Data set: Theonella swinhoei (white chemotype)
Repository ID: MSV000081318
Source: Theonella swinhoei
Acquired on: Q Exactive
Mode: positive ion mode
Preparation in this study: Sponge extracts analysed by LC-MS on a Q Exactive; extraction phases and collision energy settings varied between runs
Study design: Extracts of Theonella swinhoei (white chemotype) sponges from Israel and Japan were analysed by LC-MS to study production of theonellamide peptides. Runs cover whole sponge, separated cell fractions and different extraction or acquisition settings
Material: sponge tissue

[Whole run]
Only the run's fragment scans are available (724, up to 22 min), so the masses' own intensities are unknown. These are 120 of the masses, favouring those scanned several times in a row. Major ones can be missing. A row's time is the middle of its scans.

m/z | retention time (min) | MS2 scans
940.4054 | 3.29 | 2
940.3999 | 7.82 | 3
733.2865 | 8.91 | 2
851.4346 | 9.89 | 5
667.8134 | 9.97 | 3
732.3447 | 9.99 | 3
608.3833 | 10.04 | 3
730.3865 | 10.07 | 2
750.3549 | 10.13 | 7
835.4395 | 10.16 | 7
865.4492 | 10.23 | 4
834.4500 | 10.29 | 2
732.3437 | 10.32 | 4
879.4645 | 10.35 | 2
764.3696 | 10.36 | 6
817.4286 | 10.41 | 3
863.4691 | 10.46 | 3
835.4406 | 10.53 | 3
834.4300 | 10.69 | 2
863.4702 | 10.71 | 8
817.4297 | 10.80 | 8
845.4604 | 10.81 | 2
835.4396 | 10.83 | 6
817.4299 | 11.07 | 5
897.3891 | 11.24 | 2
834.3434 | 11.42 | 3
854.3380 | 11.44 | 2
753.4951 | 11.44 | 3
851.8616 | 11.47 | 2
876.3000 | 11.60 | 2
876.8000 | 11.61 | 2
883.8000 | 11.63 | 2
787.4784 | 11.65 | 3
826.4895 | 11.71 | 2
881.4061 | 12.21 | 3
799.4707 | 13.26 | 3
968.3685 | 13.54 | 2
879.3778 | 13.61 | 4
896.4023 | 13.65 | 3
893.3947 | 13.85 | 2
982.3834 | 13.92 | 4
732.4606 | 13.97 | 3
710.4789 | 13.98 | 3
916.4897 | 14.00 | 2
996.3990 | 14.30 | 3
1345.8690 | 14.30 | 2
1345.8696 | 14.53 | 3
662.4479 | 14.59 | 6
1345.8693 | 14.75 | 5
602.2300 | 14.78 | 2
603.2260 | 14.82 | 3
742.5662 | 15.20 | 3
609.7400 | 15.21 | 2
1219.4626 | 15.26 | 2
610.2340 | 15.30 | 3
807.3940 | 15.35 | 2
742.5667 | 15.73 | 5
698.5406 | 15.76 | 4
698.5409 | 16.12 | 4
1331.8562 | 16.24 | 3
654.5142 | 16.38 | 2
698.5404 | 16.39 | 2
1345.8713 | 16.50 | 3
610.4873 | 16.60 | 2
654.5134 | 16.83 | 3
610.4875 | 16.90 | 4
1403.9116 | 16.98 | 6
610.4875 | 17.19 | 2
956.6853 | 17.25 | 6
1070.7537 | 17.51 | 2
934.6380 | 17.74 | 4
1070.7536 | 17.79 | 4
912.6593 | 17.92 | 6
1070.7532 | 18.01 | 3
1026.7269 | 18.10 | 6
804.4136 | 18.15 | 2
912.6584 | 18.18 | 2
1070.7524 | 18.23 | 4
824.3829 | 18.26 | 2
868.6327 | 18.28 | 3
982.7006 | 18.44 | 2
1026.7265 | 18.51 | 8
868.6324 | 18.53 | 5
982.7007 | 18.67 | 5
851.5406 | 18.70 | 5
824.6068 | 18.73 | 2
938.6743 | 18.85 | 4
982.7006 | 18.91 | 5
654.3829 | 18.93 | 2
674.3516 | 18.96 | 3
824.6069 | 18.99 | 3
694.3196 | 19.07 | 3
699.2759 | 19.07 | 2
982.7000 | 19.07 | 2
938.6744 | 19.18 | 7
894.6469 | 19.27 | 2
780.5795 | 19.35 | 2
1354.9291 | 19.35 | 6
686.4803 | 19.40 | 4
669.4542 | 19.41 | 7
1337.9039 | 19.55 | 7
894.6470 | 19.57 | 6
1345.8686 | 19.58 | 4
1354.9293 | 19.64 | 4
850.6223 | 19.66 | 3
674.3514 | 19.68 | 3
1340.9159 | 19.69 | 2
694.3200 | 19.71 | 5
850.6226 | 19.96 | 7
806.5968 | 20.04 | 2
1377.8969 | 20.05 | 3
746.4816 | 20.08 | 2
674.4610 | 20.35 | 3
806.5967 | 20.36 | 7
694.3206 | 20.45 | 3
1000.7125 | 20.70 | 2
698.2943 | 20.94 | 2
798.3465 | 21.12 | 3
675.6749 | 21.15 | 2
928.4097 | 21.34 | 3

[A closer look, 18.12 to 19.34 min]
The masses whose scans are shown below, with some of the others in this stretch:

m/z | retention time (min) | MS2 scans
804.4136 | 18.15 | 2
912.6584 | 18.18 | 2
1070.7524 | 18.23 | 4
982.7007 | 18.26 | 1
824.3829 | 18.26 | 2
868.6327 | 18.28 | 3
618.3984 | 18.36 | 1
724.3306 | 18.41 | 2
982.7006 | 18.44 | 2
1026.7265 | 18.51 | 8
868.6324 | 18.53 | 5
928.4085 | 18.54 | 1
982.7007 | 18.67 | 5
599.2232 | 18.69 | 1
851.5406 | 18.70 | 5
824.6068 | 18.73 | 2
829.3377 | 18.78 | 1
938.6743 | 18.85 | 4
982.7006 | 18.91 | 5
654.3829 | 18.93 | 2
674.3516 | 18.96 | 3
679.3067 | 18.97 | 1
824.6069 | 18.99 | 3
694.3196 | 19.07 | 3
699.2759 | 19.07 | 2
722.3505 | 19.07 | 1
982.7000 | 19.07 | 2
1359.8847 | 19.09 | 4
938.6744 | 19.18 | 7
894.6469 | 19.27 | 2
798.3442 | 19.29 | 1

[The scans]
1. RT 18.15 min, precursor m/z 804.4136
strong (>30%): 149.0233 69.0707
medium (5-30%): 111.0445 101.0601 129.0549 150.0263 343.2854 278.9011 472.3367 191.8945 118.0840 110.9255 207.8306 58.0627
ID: Low-mass fragments fit 111.0445 C6H7O2+, 101.0601 C5H9O2+, 69.0707 C5H9+. No confident formula. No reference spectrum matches.

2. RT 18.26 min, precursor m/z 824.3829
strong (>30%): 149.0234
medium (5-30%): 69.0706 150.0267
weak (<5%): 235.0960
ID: Best ion formula, uncertain: C44H58NO14+. This scan alone may not settle the call. Estimated probability 0.73.
Fragment ions: m/z 69.0706 C5H9+; m/z 149.0234 C8H5O3+

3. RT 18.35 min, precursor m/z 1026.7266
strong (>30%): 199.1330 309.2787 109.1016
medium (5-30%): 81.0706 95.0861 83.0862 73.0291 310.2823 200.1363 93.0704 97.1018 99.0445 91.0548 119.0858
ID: Low-mass fragments fit 119.0858 C9H11+, 109.1016 C8H13+, 99.0445 C5H7O2+, 97.1018 C7H13+, 95.0861 C7H11+, 93.0704 C7H9+, 91.0548 C7H7+, 83.0862 C6H11+, 81.0706 C6H9+, 73.0291 C3H5O2+. No confident formula. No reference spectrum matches.

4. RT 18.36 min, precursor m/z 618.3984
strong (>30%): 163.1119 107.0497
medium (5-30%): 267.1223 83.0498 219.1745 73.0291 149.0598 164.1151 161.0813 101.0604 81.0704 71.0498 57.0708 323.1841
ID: Low-mass fragments fit 107.0497 C7H7O+, 101.0604 C5H9O2+, 83.0498 C5H7O+, 81.0704 C6H9+, 73.0291 C3H5O2+, 71.0498 C4H7O+, 57.0708 C4H9+. No confident formula. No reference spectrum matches.

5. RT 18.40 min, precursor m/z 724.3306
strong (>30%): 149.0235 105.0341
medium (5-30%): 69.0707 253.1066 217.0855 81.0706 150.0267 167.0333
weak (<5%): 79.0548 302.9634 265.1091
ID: Low-mass fragments fit 81.0706 C6H9+, 69.0707 C5H9+. No confident formula. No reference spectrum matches.

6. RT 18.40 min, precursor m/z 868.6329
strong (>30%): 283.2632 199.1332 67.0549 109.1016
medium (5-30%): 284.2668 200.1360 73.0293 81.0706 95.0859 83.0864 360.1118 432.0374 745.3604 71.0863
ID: Low-mass fragments fit 109.1016 C8H13+, 95.0859 C7H11+, 83.0864 C6H11+, 81.0706 C6H9+, 73.0293 C3H5O2+, 71.0863 C5H11+, 67.0549 C5H7+. No confident formula. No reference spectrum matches.

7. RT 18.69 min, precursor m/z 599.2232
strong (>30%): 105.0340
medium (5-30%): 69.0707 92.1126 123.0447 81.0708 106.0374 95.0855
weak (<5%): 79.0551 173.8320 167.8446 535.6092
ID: Low-mass fragments fit 123.0447 C7H7O2+, 95.0855 C7H11+, 81.0708 C6H9+, 69.0707 C5H9+. Ranked ion formulas (unconfirmed): C30H35N2O11+ 0.24. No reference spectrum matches.

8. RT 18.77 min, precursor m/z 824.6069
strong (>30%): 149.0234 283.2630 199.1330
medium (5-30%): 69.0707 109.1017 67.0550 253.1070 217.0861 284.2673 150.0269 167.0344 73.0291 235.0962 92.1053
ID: Low-mass fragments fit 109.1017 C8H13+, 73.0291 C3H5O2+, 69.0707 C5H9+, 67.0550 C5H7+. No confident formula. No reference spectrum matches.

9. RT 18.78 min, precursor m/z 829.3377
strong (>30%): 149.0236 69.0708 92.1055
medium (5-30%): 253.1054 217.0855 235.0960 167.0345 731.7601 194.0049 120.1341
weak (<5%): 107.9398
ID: Best ion formula, uncertain: C44H54NaO14+. Another ion of the same compound would help confirm this. Estimated probability 0.65.
Fragment ions: m/z 69.0708 C5H9+; m/z 149.0236 C8H5O3+; m/z 167.0345 C8H7O4+; m/z 235.0960 C11H16NaO4+; m/z 253.1054 C11H18NaO5+

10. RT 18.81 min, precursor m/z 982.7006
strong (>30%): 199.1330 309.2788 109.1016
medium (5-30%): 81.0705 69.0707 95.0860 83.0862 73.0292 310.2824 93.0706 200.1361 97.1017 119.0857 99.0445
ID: Low-mass fragments fit 119.0857 C9H11+, 109.1016 C8H13+, 99.0445 C5H7O2+, 97.1017 C7H13+, 95.0860 C7H11+, 93.0706 C7H9+, 83.0862 C6H11+, 81.0705 C6H9+, 73.0292 C3H5O2+, 69.0707 C5H9+. No confident formula. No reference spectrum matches.

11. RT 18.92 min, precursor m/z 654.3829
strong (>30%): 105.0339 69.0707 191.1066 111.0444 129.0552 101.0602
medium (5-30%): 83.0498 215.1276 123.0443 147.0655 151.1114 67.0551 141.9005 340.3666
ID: Best ion formula, uncertain: C34H56NO11+. Estimated probability 0.51.
Fragment ions: m/z 67.0551 C5H7+; m/z 69.0707 C5H9+; m/z 83.0498 C5H7O+; m/z 101.0602 C5H9O2+; m/z 105.0339 C7H5O+; m/z 111.0444 C6H7O2+; m/z 123.0443 C7H7O2+; m/z 129.0552 C6H9O3+; m/z 147.0655 C6H11O4+; m/z 151.1114 C10H15O+; m/z 191.1066 C12H15O2+

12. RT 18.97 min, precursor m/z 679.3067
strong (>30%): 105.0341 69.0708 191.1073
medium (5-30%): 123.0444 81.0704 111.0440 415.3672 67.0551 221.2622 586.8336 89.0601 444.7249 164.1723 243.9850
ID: Low-mass fragments fit 123.0444 C7H7O2+, 89.0601 C4H9O2+, 81.0704 C6H9+, 69.0708 C5H9+, 67.0551 C5H7+. No confident formula. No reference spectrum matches.

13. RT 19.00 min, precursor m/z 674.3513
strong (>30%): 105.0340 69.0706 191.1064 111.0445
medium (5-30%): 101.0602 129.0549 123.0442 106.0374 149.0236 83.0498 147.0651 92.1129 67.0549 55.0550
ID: Low-mass fragments fit 111.0445 C6H7O2+, 101.0602 C5H9O2+, 83.0498 C5H7O+, 69.0706 C5H9+, 67.0549 C5H7+, 55.0550 C4H7+. No confident formula. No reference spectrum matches.

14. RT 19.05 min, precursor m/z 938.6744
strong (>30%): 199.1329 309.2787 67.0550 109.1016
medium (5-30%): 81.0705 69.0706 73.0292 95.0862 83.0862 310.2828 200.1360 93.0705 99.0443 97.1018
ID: Low-mass fragments fit 109.1016 C8H13+, 99.0443 C5H7O2+, 97.1018 C7H13+, 95.0862 C7H11+, 93.0705 C7H9+, 83.0862 C6H11+, 81.0705 C6H9+, 73.0292 C3H5O2+, 69.0706 C5H9+, 67.0550 C5H7+. No confident formula. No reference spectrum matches.

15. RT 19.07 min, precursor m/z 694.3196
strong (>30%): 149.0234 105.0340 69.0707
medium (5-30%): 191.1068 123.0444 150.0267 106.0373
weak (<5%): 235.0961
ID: Ion C38H48NO11+, likely [M+NH4]+ of C38H44O11; structure open. This scan alone may not settle the call. Estimated probability 0.71.
Fragment ions: m/z 69.0707 C5H9+; m/z 105.0340 C7H5O+; m/z 123.0444 C7H7O2+; m/z 149.0234 C8H5O3+; m/z 191.1068 C12H15O2+

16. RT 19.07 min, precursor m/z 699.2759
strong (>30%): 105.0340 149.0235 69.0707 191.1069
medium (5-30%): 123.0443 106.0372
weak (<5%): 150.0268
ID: Appears at about the same time as scan 15, and together they fit one molecule, C38H44O11, as [M+NH4]+ there and [M+Na]+ here. The ion is then C38H44NaO11+.
Fragment ions: m/z 69.0707 C5H9+; m/z 105.0340 C7H5O+; m/z 123.0443 C7H7O2+; m/z 149.0235 C8H5O3+; m/z 191.1069 C12H15O2+

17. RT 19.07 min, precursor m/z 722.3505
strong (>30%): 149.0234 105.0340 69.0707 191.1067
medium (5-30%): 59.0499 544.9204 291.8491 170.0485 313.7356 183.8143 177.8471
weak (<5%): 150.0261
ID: Low-mass fragments fit 69.0707 C5H9+, 59.0499 C3H7O+. No confident formula. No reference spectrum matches.

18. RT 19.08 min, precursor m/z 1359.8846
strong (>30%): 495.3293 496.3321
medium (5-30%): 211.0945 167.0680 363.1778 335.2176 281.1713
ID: Best ion formula, uncertain: C74H128NaO20+. Estimated probability 0.61.
Fragment ions: m/z 167.0680 C7H12NaO3+; m/z 211.0945 C9H16NaO4+; m/z 363.1778 C18H28NaO6+

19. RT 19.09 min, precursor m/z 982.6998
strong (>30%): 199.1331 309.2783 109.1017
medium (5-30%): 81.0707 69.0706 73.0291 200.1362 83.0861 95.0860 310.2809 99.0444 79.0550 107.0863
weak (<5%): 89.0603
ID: Low-mass fragments fit 109.1017 C8H13+, 107.0863 C8H11+, 99.0444 C5H7O2+, 95.0860 C7H11+, 83.0861 C6H11+, 81.0707 C6H9+, 79.0550 C6H7+, 73.0291 C3H5O2+, 69.0706 C5H9+. No confident formula. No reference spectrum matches.

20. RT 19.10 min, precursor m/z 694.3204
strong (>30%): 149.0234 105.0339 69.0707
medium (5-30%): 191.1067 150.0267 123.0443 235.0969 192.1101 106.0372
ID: Ion C38H48NO11+, likely [M+NH4]+ of C38H44O11; structure open. This scan alone may not settle the call. Estimated probability 0.70.
Fragment ions: m/z 69.0707 C5H9+; m/z 105.0339 C7H5O+; m/z 123.0443 C7H7O2+; m/z 149.0234 C8H5O3+; m/z 191.1067 C12H15O2+; m/z 235.0969 C13H15O4+

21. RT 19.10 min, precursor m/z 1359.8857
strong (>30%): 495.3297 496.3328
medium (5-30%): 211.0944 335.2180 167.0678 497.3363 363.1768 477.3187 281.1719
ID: Best ion formula, uncertain: C74H128NaO20+. Estimated probability 0.61.
Fragment ions: m/z 167.0678 C7H12NaO3+; m/z 211.0944 C9H16NaO4+; m/z 363.1768 C27H23O+; m/z 496.3328 C33H45NaO2+•

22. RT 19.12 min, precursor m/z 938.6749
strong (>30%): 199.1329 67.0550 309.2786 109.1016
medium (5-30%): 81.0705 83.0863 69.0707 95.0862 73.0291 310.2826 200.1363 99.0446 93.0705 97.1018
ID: Best ion formula, uncertain: C50H100NO10S2+. Another ion of the same compound would help confirm this. Estimated probability 0.51.
Fragment ions: m/z 67.0550 C5H7+; m/z 69.0707 C5H9+; m/z 73.0291 C3H5O2+; m/z 81.0705 C6H9+; m/z 83.0863 C6H11+; m/z 93.0705 C7H9+; m/z 95.0862 C7H11+; m/z 97.1018 C7H13+; m/z 99.0446 C5H7O2+; m/z 109.1016 C8H13+; m/z 199.1329 C11H19O3+

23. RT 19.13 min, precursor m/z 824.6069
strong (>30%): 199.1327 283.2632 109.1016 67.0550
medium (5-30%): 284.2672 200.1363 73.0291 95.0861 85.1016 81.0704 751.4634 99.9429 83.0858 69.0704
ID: Low-mass fragments fit 109.1016 C8H13+, 95.0861 C7H11+, 85.1016 C6H13+, 83.0858 C6H11+, 81.0704 C6H9+, 73.0291 C3H5O2+, 69.0704 C5H9+, 67.0550 C5H7+. No confident formula. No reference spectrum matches.

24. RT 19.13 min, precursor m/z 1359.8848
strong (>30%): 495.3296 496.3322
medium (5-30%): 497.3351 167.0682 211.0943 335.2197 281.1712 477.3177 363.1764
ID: Best ion formula, uncertain: C74H128NaO20+. Estimated probability 0.61.
Fragment ions: m/z 167.0682 C7H12NaO3+; m/z 211.0943 C9H16NaO4+; m/z 335.2197 C18H32NaO4+; m/z 363.1764 C27H23O+; m/z 477.3177 C35H41O+; m/z 496.3322 C33H45NaO2+•

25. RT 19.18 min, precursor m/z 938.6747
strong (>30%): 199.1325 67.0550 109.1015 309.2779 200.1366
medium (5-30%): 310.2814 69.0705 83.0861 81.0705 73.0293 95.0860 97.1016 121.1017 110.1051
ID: Low-mass fragments fit 121.1017 C9H13+, 109.1015 C8H13+, 97.1016 C7H13+, 95.0860 C7H11+, 83.0861 C6H11+, 81.0705 C6H9+, 73.0293 C3H5O2+, 69.0705 C5H9+, 67.0550 C5H7+. No confident formula. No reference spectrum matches.

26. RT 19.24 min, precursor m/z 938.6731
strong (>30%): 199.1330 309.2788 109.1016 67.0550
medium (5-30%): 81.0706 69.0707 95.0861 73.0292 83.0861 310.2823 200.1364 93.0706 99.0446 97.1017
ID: Best ion formula, uncertain: C50H100NO10S2+. Another ion of the same compound would help confirm this. Estimated probability 0.64.
Fragment ions: m/z 67.0550 C5H7+; m/z 69.0707 C5H9+; m/z 73.0292 C3H5O2+; m/z 81.0706 C6H9+; m/z 83.0861 C6H11+; m/z 93.0706 C7H9+; m/z 95.0861 C7H11+; m/z 97.1017 C7H13+; m/z 99.0446 C5H7O2+; m/z 109.1016 C8H13+; m/z 199.1330 C11H19O3+; m/z 309.2788 C20H37O2+

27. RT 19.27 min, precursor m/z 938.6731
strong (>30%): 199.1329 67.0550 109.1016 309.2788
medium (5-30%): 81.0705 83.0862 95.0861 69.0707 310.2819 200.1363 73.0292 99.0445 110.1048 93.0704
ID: Best ion formula, uncertain: C50H100NO10S2+. Another ion of the same compound would help confirm this. Estimated probability 0.70.
Fragment ions: m/z 67.0550 C5H7+; m/z 69.0707 C5H9+; m/z 73.0292 C3H5O2+; m/z 81.0705 C6H9+; m/z 83.0862 C6H11+; m/z 93.0704 C7H9+; m/z 95.0861 C7H11+; m/z 99.0445 C5H7O2+; m/z 109.1016 C8H13+; m/z 199.1329 C11H19O3+; m/z 309.2788 C20H37O2+

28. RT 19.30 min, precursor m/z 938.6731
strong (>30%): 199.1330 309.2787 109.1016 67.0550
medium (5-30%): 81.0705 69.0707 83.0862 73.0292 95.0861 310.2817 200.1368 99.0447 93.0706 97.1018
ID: Low-mass fragments fit 109.1016 C8H13+, 99.0447 C5H7O2+, 97.1018 C7H13+, 95.0861 C7H11+, 93.0706 C7H9+, 83.0862 C6H11+, 81.0705 C6H9+, 73.0292 C3H5O2+, 69.0707 C5H9+, 67.0550 C5H7+. No confident formula. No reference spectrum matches.

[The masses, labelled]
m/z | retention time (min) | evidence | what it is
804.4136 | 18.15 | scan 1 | unknown
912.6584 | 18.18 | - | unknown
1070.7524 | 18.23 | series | probably a PEG-type polymer or detergent, one of a series with steps of C2H4O
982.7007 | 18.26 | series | probably a PEG-type polymer or detergent, one of a series with steps of C2H4O
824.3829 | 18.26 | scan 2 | tentatively C44H58NO14+
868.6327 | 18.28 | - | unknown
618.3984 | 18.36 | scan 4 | unknown
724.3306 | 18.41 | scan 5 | unknown
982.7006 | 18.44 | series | probably a PEG-type polymer or detergent, one of a series with steps of C2H4O
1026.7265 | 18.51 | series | probably a PEG-type polymer or detergent, one of a series with steps of C2H4O
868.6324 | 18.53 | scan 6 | unknown
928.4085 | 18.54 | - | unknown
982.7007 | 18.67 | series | probably a PEG-type polymer or detergent, one of a series with steps of C2H4O
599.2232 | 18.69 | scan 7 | unknown
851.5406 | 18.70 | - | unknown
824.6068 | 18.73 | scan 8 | unknown
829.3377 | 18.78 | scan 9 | tentatively C44H54NaO14+
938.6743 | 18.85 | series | probably a PEG-type polymer or detergent, one of a series with steps of C2H4O
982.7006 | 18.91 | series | probably a PEG-type polymer or detergent, one of a series with steps of C2H4O
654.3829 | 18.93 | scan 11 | tentatively C34H56NO11+
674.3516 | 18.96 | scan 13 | unknown
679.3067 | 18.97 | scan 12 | unknown
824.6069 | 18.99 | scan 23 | unknown
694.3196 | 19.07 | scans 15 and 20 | probably C38H44O11 [M+NH4]+
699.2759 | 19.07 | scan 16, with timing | probably [M+Na]+ of the molecule that gives 694.3196 (C38H44O11)
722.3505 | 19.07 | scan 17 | unknown
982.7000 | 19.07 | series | probably a PEG-type polymer or detergent, one of a series with steps of C2H4O
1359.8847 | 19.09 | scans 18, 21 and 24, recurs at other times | tentatively C74H128NaO20+ (perhaps background, or a peak's tail)
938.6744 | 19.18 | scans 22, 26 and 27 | tentatively C50H100NO10S2+, in a PEG-type series, so probably a contaminant
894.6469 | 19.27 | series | probably a PEG-type polymer or detergent, one of a series with steps of C2H4O
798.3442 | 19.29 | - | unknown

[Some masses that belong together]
- At 19.07 min, 2 masses probably come from one molecule, C38H44O11: 694.3196 [M+NH4]+ and 699.2759 [M+Na]+.